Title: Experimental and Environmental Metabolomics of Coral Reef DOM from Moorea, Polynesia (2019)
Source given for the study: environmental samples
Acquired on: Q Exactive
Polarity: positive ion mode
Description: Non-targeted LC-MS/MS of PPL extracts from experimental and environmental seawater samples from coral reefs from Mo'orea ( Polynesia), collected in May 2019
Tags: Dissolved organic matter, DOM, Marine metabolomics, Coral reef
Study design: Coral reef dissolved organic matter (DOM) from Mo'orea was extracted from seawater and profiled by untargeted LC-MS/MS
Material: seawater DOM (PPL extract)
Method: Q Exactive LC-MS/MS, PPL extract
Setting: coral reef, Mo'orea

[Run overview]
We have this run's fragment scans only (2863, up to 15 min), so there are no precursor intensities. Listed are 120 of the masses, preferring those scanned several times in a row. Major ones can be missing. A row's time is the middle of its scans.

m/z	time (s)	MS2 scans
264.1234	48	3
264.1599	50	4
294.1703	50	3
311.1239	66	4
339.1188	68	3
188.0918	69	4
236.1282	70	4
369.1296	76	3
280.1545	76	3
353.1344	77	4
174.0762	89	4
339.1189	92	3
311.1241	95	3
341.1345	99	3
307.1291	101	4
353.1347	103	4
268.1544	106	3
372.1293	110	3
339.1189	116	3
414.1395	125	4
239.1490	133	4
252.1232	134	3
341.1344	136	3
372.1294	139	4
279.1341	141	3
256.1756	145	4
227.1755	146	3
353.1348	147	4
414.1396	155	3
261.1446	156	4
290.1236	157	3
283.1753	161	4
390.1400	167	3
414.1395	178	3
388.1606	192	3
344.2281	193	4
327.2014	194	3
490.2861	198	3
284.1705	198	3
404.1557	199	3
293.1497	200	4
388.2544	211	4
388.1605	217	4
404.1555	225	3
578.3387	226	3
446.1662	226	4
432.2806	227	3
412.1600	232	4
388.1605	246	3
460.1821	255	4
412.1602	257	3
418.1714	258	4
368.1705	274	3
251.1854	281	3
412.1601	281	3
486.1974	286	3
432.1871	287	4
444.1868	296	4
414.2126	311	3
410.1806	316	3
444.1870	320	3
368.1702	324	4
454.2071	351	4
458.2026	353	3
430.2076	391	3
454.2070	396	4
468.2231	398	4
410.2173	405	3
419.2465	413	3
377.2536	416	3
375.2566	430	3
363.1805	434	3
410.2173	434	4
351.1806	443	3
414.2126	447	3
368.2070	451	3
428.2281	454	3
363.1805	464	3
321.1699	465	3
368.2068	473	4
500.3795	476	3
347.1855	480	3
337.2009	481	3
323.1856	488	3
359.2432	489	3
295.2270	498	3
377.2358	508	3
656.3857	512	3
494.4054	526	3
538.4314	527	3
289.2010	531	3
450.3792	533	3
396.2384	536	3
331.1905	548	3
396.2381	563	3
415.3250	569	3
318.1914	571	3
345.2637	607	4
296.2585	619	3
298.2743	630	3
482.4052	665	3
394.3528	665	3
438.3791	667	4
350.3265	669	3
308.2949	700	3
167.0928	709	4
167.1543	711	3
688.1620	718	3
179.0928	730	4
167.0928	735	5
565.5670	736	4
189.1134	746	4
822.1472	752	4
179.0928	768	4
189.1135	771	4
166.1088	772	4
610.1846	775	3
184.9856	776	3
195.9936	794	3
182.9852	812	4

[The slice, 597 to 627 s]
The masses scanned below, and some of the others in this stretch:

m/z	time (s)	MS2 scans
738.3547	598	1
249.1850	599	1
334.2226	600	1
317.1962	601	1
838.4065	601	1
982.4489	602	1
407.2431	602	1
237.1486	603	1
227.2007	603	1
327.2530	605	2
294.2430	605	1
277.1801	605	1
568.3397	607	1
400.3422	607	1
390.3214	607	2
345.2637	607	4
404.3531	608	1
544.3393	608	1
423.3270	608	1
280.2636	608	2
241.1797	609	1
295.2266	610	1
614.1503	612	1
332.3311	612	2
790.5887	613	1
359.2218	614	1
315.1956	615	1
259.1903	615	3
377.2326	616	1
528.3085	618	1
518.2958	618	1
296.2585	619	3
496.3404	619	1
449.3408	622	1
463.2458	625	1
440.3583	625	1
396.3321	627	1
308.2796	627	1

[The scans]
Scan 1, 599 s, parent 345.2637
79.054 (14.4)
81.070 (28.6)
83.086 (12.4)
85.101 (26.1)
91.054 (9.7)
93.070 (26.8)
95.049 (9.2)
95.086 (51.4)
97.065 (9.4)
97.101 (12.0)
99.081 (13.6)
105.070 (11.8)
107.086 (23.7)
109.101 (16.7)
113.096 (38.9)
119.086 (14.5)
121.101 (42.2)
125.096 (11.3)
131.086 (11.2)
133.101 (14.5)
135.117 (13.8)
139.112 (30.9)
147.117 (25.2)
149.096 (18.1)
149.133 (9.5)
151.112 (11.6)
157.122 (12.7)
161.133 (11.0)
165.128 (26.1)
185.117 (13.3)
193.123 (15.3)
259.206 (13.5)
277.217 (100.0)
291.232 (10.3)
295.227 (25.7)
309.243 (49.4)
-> A weak lead: FA 18:1;O3 methyl ester, C19H36O5, [M+H]+. (p = 0.54).
Assigned peaks: 79.054 C6H7+; 81.070 C6H9+; 83.086 C6H11+; 85.101 C6H13+; 91.054 C7H7+; 93.070 C7H9+; 95.049 C6H7O+; 95.086 C7H11+; 97.065 C6H9O+; 97.101 C7H13+; 99.081 C6H11O+; 105.070 C8H9+; 107.086 C8H11+; 109.101 C8H13+; 113.096 C7H13O+; 119.086 C9H11+; 121.101 C9H13+; 125.096 C8H13O+; 131.086 C10H11+; 133.101 C10H13+; 135.117 C10H15+; 139.112 C9H15O+; 147.117 C11H15+; 149.096 C10H13O+; 149.133 C11H17+; 151.112 C10H15O+; 157.122 C9H17O2+ (loss of C10H20O3); 161.133 C12H17+; 165.128 C11H17O+; 185.117 C10H17O3+ (loss of C9H20O2); 259.206 C18H27O+; 277.217 C18H29O2+; 291.232 C19H31O2+ (loss of 3 H2O); 295.227 C18H31O3+; 309.243 C19H33O3+ (loss of 2 H2O)

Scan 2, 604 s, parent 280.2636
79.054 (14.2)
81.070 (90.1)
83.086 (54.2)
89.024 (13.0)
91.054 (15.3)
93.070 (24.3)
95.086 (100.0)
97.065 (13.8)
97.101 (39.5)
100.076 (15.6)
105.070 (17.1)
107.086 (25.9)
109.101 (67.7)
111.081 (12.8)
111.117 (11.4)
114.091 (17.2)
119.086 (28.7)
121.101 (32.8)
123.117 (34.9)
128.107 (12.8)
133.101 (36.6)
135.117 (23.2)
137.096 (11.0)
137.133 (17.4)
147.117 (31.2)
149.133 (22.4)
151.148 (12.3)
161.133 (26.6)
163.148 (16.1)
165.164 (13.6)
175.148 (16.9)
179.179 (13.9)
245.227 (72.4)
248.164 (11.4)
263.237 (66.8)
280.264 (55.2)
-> Ion formula C18H34NO+; adduct and structure open. (p = 0.99). Class: Fatty Acyls.
Assigned peaks: 79.054 C6H7+; 81.070 C6H9+ (loss of C12H25NO); 83.086 C6H11+ (loss of C12H23NO); 91.054 C7H7+; 93.070 C7H9+ (loss of C11H25NO); 95.086 C7H11+ (loss of C11H23NO); 97.065 C6H9O+ (loss of C12H25N); 97.101 C7H13+ (loss of C11H21NO); 100.076 C5H10NO+ (loss of C13H24); 105.070 C8H9+; 107.086 C8H11+ (loss of C10H23NO); 109.101 C8H13+ (loss of C10H21NO); 111.081 C7H11O+ (loss of C11H23N); 111.117 C8H15+ (loss of C10H19NO); 114.091 C6H12NO+ (loss of C12H22); 119.086 C9H11+; 121.101 C9H13+ (loss of C9H21NO); 123.117 C9H15+ (loss of C9H19NO); 128.107 C7H14NO+ (loss of C11H20); 133.101 C10H13+; 135.117 C10H15+ (loss of C8H19NO); 137.096 C9H13O+ (loss of C9H21N); 137.133 C10H17+ (loss of C8H17NO); 147.117 C11H15+; 149.133 C11H17+ (loss of C7H17NO); 151.148 C11H19+ (loss of C7H15NO); 163.148 C12H19+ (loss of C6H15NO); 165.164 C12H21+ (loss of C6H13NO); 179.179 C13H23+ (loss of C5H11NO); 245.227 C18H29+ (loss of H2O + NH3); 263.237 C18H31O+ (loss of NH3); 280.264 precursor

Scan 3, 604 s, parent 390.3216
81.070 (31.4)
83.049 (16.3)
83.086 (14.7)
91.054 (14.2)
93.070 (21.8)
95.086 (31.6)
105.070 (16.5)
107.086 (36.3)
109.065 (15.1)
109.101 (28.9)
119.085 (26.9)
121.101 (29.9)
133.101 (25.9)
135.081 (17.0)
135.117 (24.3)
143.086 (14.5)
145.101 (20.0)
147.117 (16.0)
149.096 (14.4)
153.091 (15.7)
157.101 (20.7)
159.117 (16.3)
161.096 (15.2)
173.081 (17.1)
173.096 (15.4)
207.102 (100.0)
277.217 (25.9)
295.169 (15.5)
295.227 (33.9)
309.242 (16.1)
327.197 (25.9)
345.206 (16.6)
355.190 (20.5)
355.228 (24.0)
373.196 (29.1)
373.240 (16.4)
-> Tentative formulas, best first: C21H44NO5+ 0.69. Under C21H44NO5+: assigned ions: 309.242 C19H33O3+, 295.227 C18H31O3+, 277.217 C18H29O2+, 173.096 C12H13O+, 173.081 C8H13O4+, 161.096 C11H13O+, 159.117 C12H15+, 157.101 C12H13+, 153.091 C9H13O2+, 149.096 C10H13O+, 147.117 C11H15+, 145.101 C11H13+, 143.086 C11H11+, 135.117 C10H15+, 135.081 C9H11O+, 133.101 C10H13+, 121.101 C9H13+, 119.085 C9H11+, 109.101 C8H13+, 109.065 C7H9O+, 107.086 C8H11+, 105.070 C8H9+, 95.086 C7H11+, 93.070 C7H9+, 91.054 C7H7+, 83.086 C6H11+, 83.049 C5H7O+, 81.070 C6H9+. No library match.

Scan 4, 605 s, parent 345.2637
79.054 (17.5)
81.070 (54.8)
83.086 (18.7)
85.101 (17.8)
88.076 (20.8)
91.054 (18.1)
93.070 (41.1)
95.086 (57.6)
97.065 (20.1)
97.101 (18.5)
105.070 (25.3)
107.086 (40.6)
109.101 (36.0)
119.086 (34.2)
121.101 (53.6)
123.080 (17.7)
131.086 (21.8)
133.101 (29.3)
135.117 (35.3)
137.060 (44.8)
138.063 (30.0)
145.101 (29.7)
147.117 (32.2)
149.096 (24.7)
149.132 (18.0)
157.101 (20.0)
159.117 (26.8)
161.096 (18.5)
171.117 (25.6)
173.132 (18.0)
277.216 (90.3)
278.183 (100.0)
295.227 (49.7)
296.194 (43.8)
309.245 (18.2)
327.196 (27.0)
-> Ion formula C19H37O5+; adduct and structure open. (p = 0.91).
Assigned peaks: 79.054 C6H7+; 81.070 C6H9+; 83.086 C6H11+; 85.101 C6H13+; 91.054 C7H7+; 93.070 C7H9+; 95.086 C7H11+; 97.065 C6H9O+; 97.101 C7H13+; 105.070 C8H9+; 107.086 C8H11+; 109.101 C8H13+; 119.086 C9H11+; 121.101 C9H13+; 123.080 C8H11O+; 131.086 C10H11+; 133.101 C10H13+; 135.117 C10H15+; 137.060 C8H9O2+; 145.101 C11H13+; 147.117 C11H15+; 149.096 C10H13O+; 149.132 C11H17+; 157.101 C12H13+; 159.117 C12H15+; 161.096 C11H13O+; 171.117 C13H15+; 173.132 C13H17+; 277.216 C18H29O2+; 295.227 C18H31O3+

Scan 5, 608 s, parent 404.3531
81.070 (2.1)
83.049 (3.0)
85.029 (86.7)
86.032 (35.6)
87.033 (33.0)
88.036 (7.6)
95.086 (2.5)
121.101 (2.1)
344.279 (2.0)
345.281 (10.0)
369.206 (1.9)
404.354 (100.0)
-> Mass differences fit C3H9N to 345.281. By mass alone: 85.029 C4H5O2+. Formula: undetermined. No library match.

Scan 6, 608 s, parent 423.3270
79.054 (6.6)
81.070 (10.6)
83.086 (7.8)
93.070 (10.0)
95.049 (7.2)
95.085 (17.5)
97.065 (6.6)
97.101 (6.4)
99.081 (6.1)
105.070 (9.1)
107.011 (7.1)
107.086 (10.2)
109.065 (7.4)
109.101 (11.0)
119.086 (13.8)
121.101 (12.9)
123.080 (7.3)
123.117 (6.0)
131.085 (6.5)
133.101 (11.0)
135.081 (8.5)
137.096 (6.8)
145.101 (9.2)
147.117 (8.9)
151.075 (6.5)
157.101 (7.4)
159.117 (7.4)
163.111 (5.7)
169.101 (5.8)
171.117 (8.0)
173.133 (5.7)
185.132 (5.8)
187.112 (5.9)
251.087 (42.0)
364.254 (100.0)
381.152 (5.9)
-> Mass differences fit C3H9N to 364.254. By mass alone: 173.133 C13H17+, 171.117 C13H15+, 163.111 C11H15O+, 159.117 C12H15+, 157.101 C12H13+, 147.117 C11H15+, 145.101 C11H13+, 137.096 C9H13O+, 135.081 C9H11O+, 133.101 C10H13+, 131.085 C10H11+, 123.117 C9H15+, 123.080 C8H11O+, 121.101 C9H13+, 119.086 C9H11+, 109.101 C8H13+, 109.065 C7H9O+, 107.086 C8H11+, 105.070 C8H9+, 99.081 C6H11O+, 97.101 C7H13+, 97.065 C6H9O+, 95.085 C7H11+, 95.049 C6H7O+, 93.070 C7H9+, 83.086 C6H11+, 81.070 C6H9+, 79.054 C6H7+. Formula: undetermined. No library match.

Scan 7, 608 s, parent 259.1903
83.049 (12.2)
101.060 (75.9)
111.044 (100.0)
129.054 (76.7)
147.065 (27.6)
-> [M+H]+ of C14H26O4; probably Mono(2-ethylhexyl) adipate, CCCCC(CC)COC(=O)CCCCC(=O)O or a near isomer. (p = 0.82). Class: Fatty Acyls.
Structure candidates for C14H26O4 [M+H]+, most likely first: Mono(2-ethylhexyl) adipate, CCCCC(CC)COC(=O)CCCCC(=O)O, p=20%; Diisobutyl adipate, CC(C)COC(=O)CCCCC(=O)OCC(C)C, p=4%; something else, p=76%
Assigned peaks: 83.049 C5H7O+ (loss of C9H20O3); 101.060 C5H9O2+ (loss of C9H18O2); 111.044 C6H7O2+; 129.054 C6H9O3+ (loss of C8H18O); 147.065 C6H11O4+ (loss of C8H16)

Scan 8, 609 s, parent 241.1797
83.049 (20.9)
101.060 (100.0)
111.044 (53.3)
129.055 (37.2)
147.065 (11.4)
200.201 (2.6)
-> Tentatively dibutyladipate, CCCCOC(=O)CCCCC(=O)OCCCC (C14H26O4, [M+H-H2O]+). (p = 0.52).
Structure candidates for C14H26O4 [M+H-H2O]+, most likely first: dibutyladipate, CCCCOC(=O)CCCCC(=O)OCCCC, p=52%; Diisobutyl adipate, CC(C)COC(=O)CCCCC(=O)OCC(C)C, p=10%; 6-octoxy-6-oxohexanoic acid, CCCCCCCCOC(=O)CCCCC(=O)O, p=5%; Mono(2-ethylhexyl) adipate, CCCCC(CC)COC(=O)CCCCC(=O)O, p=5%; something else, p=28%
Assigned peaks: 83.049 C5H7O+ (loss of C9H18O2); 101.060 C5H9O2+ (loss of C9H16O); 111.044 C6H7O2+ (loss of C8H18O); 129.055 C6H9O3+ (loss of C8H16)

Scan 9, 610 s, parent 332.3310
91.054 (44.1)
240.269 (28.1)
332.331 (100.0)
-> [M]+ of C23H42N: Benzyl-dimethyl-tetradecylammonium, CCCCCCCCCCCCCC[N+](C)(C)Cc1ccccc1, or an isomer much like it. (p = 0.97). Class: Benzene and substituted derivatives.
Assigned peaks: 91.054 C7H7+; 240.269 C16H34N+ (loss of C7H8); 332.331 precursor

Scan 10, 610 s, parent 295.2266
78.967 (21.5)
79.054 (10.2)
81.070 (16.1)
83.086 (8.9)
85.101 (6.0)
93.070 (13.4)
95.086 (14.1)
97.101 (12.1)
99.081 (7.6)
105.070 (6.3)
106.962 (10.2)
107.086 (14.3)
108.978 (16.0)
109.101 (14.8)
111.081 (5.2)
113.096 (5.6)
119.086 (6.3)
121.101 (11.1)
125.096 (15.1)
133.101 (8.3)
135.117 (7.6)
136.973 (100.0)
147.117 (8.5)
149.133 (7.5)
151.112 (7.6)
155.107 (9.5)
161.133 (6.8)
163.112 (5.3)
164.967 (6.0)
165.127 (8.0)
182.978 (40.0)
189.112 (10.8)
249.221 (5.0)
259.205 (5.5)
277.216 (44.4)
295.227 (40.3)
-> Ion C18H31O3+, likely [M+H]+ of C18H30O3; structure open.

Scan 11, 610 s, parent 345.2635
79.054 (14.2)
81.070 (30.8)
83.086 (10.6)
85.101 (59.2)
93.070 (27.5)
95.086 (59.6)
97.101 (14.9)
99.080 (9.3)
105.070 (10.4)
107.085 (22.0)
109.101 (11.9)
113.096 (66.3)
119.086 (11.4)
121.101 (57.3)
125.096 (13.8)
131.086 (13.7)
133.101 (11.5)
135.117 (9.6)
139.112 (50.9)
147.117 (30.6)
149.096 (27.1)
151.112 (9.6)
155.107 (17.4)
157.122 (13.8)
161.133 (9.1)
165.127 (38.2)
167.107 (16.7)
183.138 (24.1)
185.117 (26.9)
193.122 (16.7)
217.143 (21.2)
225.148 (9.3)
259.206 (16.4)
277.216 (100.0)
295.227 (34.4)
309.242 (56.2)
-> A weak lead: FA 18:1;O3 methyl ester, C19H36O5, [M+H]+. (p = 0.54).
Assigned peaks: 79.054 C6H7+; 81.070 C6H9+; 83.086 C6H11+; 85.101 C6H13+; 93.070 C7H9+; 95.086 C7H11+; 97.101 C7H13+; 99.080 C6H11O+; 105.070 C8H9+; 107.085 C8H11+; 109.101 C8H13+; 113.096 C7H13O+; 119.086 C9H11+; 121.101 C9H13+; 125.096 C8H13O+; 131.086 C10H11+; 133.101 C10H13+; 135.117 C10H15+; 139.112 C9H15O+; 147.117 C11H15+; 149.096 C10H13O+; 151.112 C10H15O+; 155.107 C9H15O2+ (loss of C10H22O3); 157.122 C9H17O2+ (loss of C10H20O3); 161.133 C12H17+; 165.127 C11H17O+; 167.107 C10H15O2+; 183.138 C11H19O2+ (loss of C8H18O3); 185.117 C10H17O3+ (loss of C9H20O2); 217.143 C11H21O4+ (loss of C8H16O); 259.206 C18H27O+; 277.216 C18H29O2+; 295.227 C18H31O3+; 309.242 C19H33O3+ (loss of 2 H2O)

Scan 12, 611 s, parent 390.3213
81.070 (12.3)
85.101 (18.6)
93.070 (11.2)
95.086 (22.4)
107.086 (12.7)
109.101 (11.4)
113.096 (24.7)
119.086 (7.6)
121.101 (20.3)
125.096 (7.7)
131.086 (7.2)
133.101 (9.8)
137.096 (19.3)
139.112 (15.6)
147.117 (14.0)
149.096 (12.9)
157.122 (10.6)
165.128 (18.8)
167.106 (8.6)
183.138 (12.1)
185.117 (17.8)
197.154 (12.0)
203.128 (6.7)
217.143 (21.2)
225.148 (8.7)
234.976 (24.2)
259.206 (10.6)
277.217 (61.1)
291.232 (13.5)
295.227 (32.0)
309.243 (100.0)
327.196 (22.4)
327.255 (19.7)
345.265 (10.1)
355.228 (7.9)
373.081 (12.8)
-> Best ion formula, uncertain: C21H44NO5+. (p = 0.64).
Assigned peaks: 81.070 C6H9+; 85.101 C6H13+; 93.070 C7H9+; 95.086 C7H11+; 107.086 C8H11+; 109.101 C8H13+; 113.096 C7H13O+; 119.086 C9H11+; 121.101 C9H13+; 125.096 C8H13O+; 131.086 C10H11+; 133.101 C10H13+; 137.096 C9H13O+; 139.112 C9H15O+; 147.117 C11H15+; 149.096 C10H13O+; 157.122 C9H17O2+; 165.128 C11H17O+; 167.106 C10H15O2+; 183.138 C11H19O2+; 185.117 C10H17O3+; 197.154 C12H21O2+; 203.128 C10H19O4+ (loss of C11H25NO); 217.143 C11H21O4+ (loss of C10H23NO); 259.206 C18H27O+; 277.217 C18H29O2+; 291.232 C19H31O2+; 295.227 C18H31O3+; 309.243 C19H33O3+; 345.265 C19H37O5+ (loss of C2H7N)

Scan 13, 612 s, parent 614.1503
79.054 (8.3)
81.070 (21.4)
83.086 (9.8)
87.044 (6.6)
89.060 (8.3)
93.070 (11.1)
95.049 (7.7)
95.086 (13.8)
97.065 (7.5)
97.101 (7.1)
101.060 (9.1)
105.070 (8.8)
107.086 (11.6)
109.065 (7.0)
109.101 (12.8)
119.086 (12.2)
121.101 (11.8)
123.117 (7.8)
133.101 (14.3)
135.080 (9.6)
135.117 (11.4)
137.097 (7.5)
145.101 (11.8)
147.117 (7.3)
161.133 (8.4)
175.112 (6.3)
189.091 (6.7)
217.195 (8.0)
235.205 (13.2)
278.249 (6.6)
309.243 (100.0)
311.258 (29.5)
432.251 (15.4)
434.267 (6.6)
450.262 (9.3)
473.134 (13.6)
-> By mass alone: 161.133 C12H17+, 147.117 C11H15+, 145.101 C11H13+, 137.097 C9H13O+, 135.117 C10H15+, 135.080 C9H11O+, 133.101 C10H13+, 123.117 C9H15+, 121.101 C9H13+, 119.086 C9H11+, 109.101 C8H13+, 109.065 C7H9O+, 107.086 C8H11+, 105.070 C8H9+, 101.060 C5H9O2+, 97.101 C7H13+, 97.065 C6H9O+, 95.086 C7H11+, 95.049 C6H7O+, 93.070 C7H9+, 89.060 C4H9O2+, 87.044 C4H7O2+, 83.086 C6H11+, 81.070 C6H9+, 79.054 C6H7+. Formula: undetermined. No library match.

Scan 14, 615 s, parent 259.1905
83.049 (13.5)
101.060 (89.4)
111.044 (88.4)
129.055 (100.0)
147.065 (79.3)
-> [M+H]+ of C14H26O4; probably Mono(2-ethylhexyl) adipate, CCCCC(CC)COC(=O)CCCCC(=O)O or a near isomer. (p = 0.82). Class: Fatty Acyls.
Structure candidates for C14H26O4 [M+H]+, most likely first: Mono(2-ethylhexyl) adipate, CCCCC(CC)COC(=O)CCCCC(=O)O, p=20%; Diisobutyl adipate, CC(C)COC(=O)CCCCC(=O)OCC(C)C, p=4%; something else, p=76%
Assigned peaks: 83.049 C5H7O+ (loss of C9H20O3); 101.060 C5H9O2+ (loss of C9H18O2); 111.044 C6H7O2+; 129.055 C6H9O3+ (loss of C8H18O); 147.065 C6H11O4+ (loss of C8H16)

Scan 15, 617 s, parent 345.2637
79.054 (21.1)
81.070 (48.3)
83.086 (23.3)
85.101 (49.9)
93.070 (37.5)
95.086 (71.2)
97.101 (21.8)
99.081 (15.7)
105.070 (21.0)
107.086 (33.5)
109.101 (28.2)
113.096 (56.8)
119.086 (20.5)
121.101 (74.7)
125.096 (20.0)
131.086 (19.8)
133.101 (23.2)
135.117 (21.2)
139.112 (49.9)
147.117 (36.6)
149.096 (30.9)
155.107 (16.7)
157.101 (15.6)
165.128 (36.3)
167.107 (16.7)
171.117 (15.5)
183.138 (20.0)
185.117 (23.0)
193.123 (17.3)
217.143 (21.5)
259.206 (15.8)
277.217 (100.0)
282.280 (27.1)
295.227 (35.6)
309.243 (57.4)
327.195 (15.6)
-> A weak lead: FA 18:1;O3 methyl ester, C19H36O5, [M+H]+. (p = 0.54).
Assigned peaks: 79.054 C6H7+; 81.070 C6H9+; 83.086 C6H11+; 85.101 C6H13+; 93.070 C7H9+; 95.086 C7H11+; 97.101 C7H13+; 99.081 C6H11O+; 105.070 C8H9+; 107.086 C8H11+; 109.101 C8H13+; 113.096 C7H13O+; 119.086 C9H11+; 121.101 C9H13+; 125.096 C8H13O+; 131.086 C10H11+; 133.101 C10H13+; 135.117 C10H15+; 139.112 C9H15O+; 147.117 C11H15+; 149.096 C10H13O+; 155.107 C9H15O2+ (loss of C10H22O3); 157.101 C12H13+; 165.128 C11H17O+; 167.107 C10H15O2+; 171.117 C13H15+; 183.138 C11H19O2+ (loss of C8H18O3); 185.117 C10H17O3+ (loss of C9H20O2); 217.143 C11H21O4+ (loss of C8H16O); 259.206 C18H27O+; 277.217 C18H29O2+; 295.227 C18H31O3+; 309.243 C19H33O3+ (loss of 2 H2O)

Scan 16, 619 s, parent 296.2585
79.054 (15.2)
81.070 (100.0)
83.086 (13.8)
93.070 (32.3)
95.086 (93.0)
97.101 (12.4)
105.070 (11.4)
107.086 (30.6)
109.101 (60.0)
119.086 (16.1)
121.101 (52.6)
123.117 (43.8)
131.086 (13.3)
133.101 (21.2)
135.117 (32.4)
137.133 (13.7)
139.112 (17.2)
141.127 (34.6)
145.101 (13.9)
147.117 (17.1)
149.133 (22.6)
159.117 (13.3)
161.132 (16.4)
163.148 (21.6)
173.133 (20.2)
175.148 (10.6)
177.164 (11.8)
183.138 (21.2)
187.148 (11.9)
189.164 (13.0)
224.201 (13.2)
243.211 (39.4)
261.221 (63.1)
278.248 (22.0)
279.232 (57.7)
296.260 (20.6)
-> Ion formula C18H34NO2+; adduct and structure open. (p = 1.00).
Assigned peaks: 79.054 C6H7+; 81.070 C6H9+; 83.086 C6H11+; 93.070 C7H9+; 95.086 C7H11+; 97.101 C7H13+ (loss of C11H21NO2); 105.070 C8H9+; 107.086 C8H11+ (loss of C10H23NO2); 109.101 C8H13+ (loss of C10H21NO2); 119.086 C9H11+; 121.101 C9H13+ (loss of C9H21NO2); 123.117 C9H15+ (loss of C9H19NO2); 131.086 C10H11+; 133.101 C10H13+; 135.117 C10H15+ (loss of C8H19NO2); 137.133 C10H17+ (loss of C8H17NO2); 139.112 C9H15O+ (loss of C9H19NO); 141.127 C9H17O+ (loss of C9H17NO); 145.101 C11H13+; 147.117 C11H15+; 149.133 C11H17+ (loss of C7H17NO2); 159.117 C12H15+; 161.132 C12H17+; 163.148 C12H19+ (loss of C6H15NO2); 177.164 C13H21+ (loss of C5H13NO2); 183.138 C11H19O2+ (loss of C7H15N); 224.201 C14H26NO+ (loss of C4H8O); 243.211 C18H27+ (loss of 2 H2O + NH3); 261.221 C18H29O+ (loss of H2O + NH3); 278.248 C18H32NO+ (loss of H2O); 279.232 C18H31O2+ (loss of NH3); 296.260 precursor

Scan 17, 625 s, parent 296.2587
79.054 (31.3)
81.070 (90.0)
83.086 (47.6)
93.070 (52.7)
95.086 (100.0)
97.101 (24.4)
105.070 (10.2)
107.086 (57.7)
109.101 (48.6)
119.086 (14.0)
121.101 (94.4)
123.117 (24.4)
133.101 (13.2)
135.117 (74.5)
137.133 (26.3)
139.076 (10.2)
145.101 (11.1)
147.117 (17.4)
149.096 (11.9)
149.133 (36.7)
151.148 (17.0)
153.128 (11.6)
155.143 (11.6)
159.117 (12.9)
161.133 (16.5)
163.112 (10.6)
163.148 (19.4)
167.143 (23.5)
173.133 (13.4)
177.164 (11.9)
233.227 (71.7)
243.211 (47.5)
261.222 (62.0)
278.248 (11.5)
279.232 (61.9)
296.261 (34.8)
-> Ion formula C18H34NO2+; adduct and structure open. (p = 0.98).
Assigned peaks: 79.054 C6H7+; 81.070 C6H9+; 83.086 C6H11+; 93.070 C7H9+; 95.086 C7H11+; 97.101 C7H13+ (loss of C11H21NO2); 105.070 C8H9+; 107.086 C8H11+ (loss of C10H23NO2); 109.101 C8H13+ (loss of C10H21NO2); 119.086 C9H11+; 121.101 C9H13+ (loss of C9H21NO2); 123.117 C9H15+ (loss of C9H19NO2); 133.101 C10H13+; 135.117 C10H15+ (loss of C8H19NO2); 137.133 C10H17+ (loss of C8H17NO2); 139.076 C8H11O2+ (loss of C10H23N); 145.101 C11H13+; 147.117 C11H15+; 149.096 C10H13O+; 149.133 C11H17+ (loss of C7H17NO2); 151.148 C11H19+ (loss of C7H15NO2); 153.128 C10H17O+ (loss of C8H17NO); 155.143 C10H19O+ (loss of C8H15NO); 159.117 C12H15+; 161.133 C12H17+; 163.148 C12H19+ (loss of C6H15NO2); 167.143 C11H19O+ (loss of C7H15NO); 177.164 C13H21+ (loss of C5H13NO2); 233.227 C17H29+ (loss of CH5NO2); 243.211 C18H27+ (loss of 2 H2O + NH3); 261.222 C18H29O+ (loss of H2O + NH3); 278.248 C18H32NO+ (loss of H2O); 279.232 C18H31O2+ (loss of NH3); 296.261 precursor

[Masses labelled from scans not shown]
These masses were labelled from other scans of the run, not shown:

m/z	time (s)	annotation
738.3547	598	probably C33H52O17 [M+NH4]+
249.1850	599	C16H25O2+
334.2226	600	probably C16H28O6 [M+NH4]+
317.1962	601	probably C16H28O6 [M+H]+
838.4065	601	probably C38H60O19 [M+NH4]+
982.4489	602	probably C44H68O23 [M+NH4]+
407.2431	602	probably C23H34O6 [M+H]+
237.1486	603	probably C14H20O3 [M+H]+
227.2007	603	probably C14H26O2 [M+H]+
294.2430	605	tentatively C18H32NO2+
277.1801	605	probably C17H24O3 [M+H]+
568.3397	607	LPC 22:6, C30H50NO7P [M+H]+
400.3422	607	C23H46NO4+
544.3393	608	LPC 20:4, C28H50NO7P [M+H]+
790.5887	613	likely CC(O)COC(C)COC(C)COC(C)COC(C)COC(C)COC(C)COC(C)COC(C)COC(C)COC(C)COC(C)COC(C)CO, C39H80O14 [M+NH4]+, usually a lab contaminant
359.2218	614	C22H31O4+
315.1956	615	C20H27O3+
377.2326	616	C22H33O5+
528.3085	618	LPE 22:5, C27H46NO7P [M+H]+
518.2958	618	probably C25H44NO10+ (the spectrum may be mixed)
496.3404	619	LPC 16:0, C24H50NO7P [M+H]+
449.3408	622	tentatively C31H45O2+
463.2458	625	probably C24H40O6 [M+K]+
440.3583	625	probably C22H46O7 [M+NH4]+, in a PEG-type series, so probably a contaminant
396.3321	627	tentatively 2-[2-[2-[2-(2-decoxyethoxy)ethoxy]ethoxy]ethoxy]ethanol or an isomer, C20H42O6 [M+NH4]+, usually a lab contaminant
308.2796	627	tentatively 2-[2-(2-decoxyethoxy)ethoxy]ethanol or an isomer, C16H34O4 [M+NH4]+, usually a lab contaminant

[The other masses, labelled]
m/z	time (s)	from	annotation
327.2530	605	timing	probably [M+H-H2O]+ of the molecule that gives 345.2637 (tentatively FA 18:1;O3 methyl ester)
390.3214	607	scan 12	tentatively C21H44NO5+
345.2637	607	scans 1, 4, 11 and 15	tentatively FA 18:1;O3 methyl ester, C19H36O5 [M+H]+
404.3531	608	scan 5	unlabelled
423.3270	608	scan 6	unlabelled
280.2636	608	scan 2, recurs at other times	C18H34NO+ (perhaps background, or a peak's tail)
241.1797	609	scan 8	tentatively dibutyladipate, C14H26O4 [M+H-H2O]+, usually a lab contaminant
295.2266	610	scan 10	probably C18H30O3 [M+H]+
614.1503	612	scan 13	unlabelled
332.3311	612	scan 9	Benzyl-dimethyl-tetradecylammonium or an isomer, C23H42N [M]+, usually a lab contaminant
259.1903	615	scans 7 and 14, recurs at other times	likely Mono(2-ethylhexyl) adipate or an isomer, C14H26O4 [M+H]+, usually a lab contaminant (perhaps background, or a peak's tail)
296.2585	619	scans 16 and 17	C18H34NO2+

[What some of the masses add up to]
- At 607 s, 2 masses probably come from one molecule, tentatively FA 18:1;O3 methyl ester (C19H36O5): 345.2637 [M+H]+ and 327.2530 [M+H-H2O]+.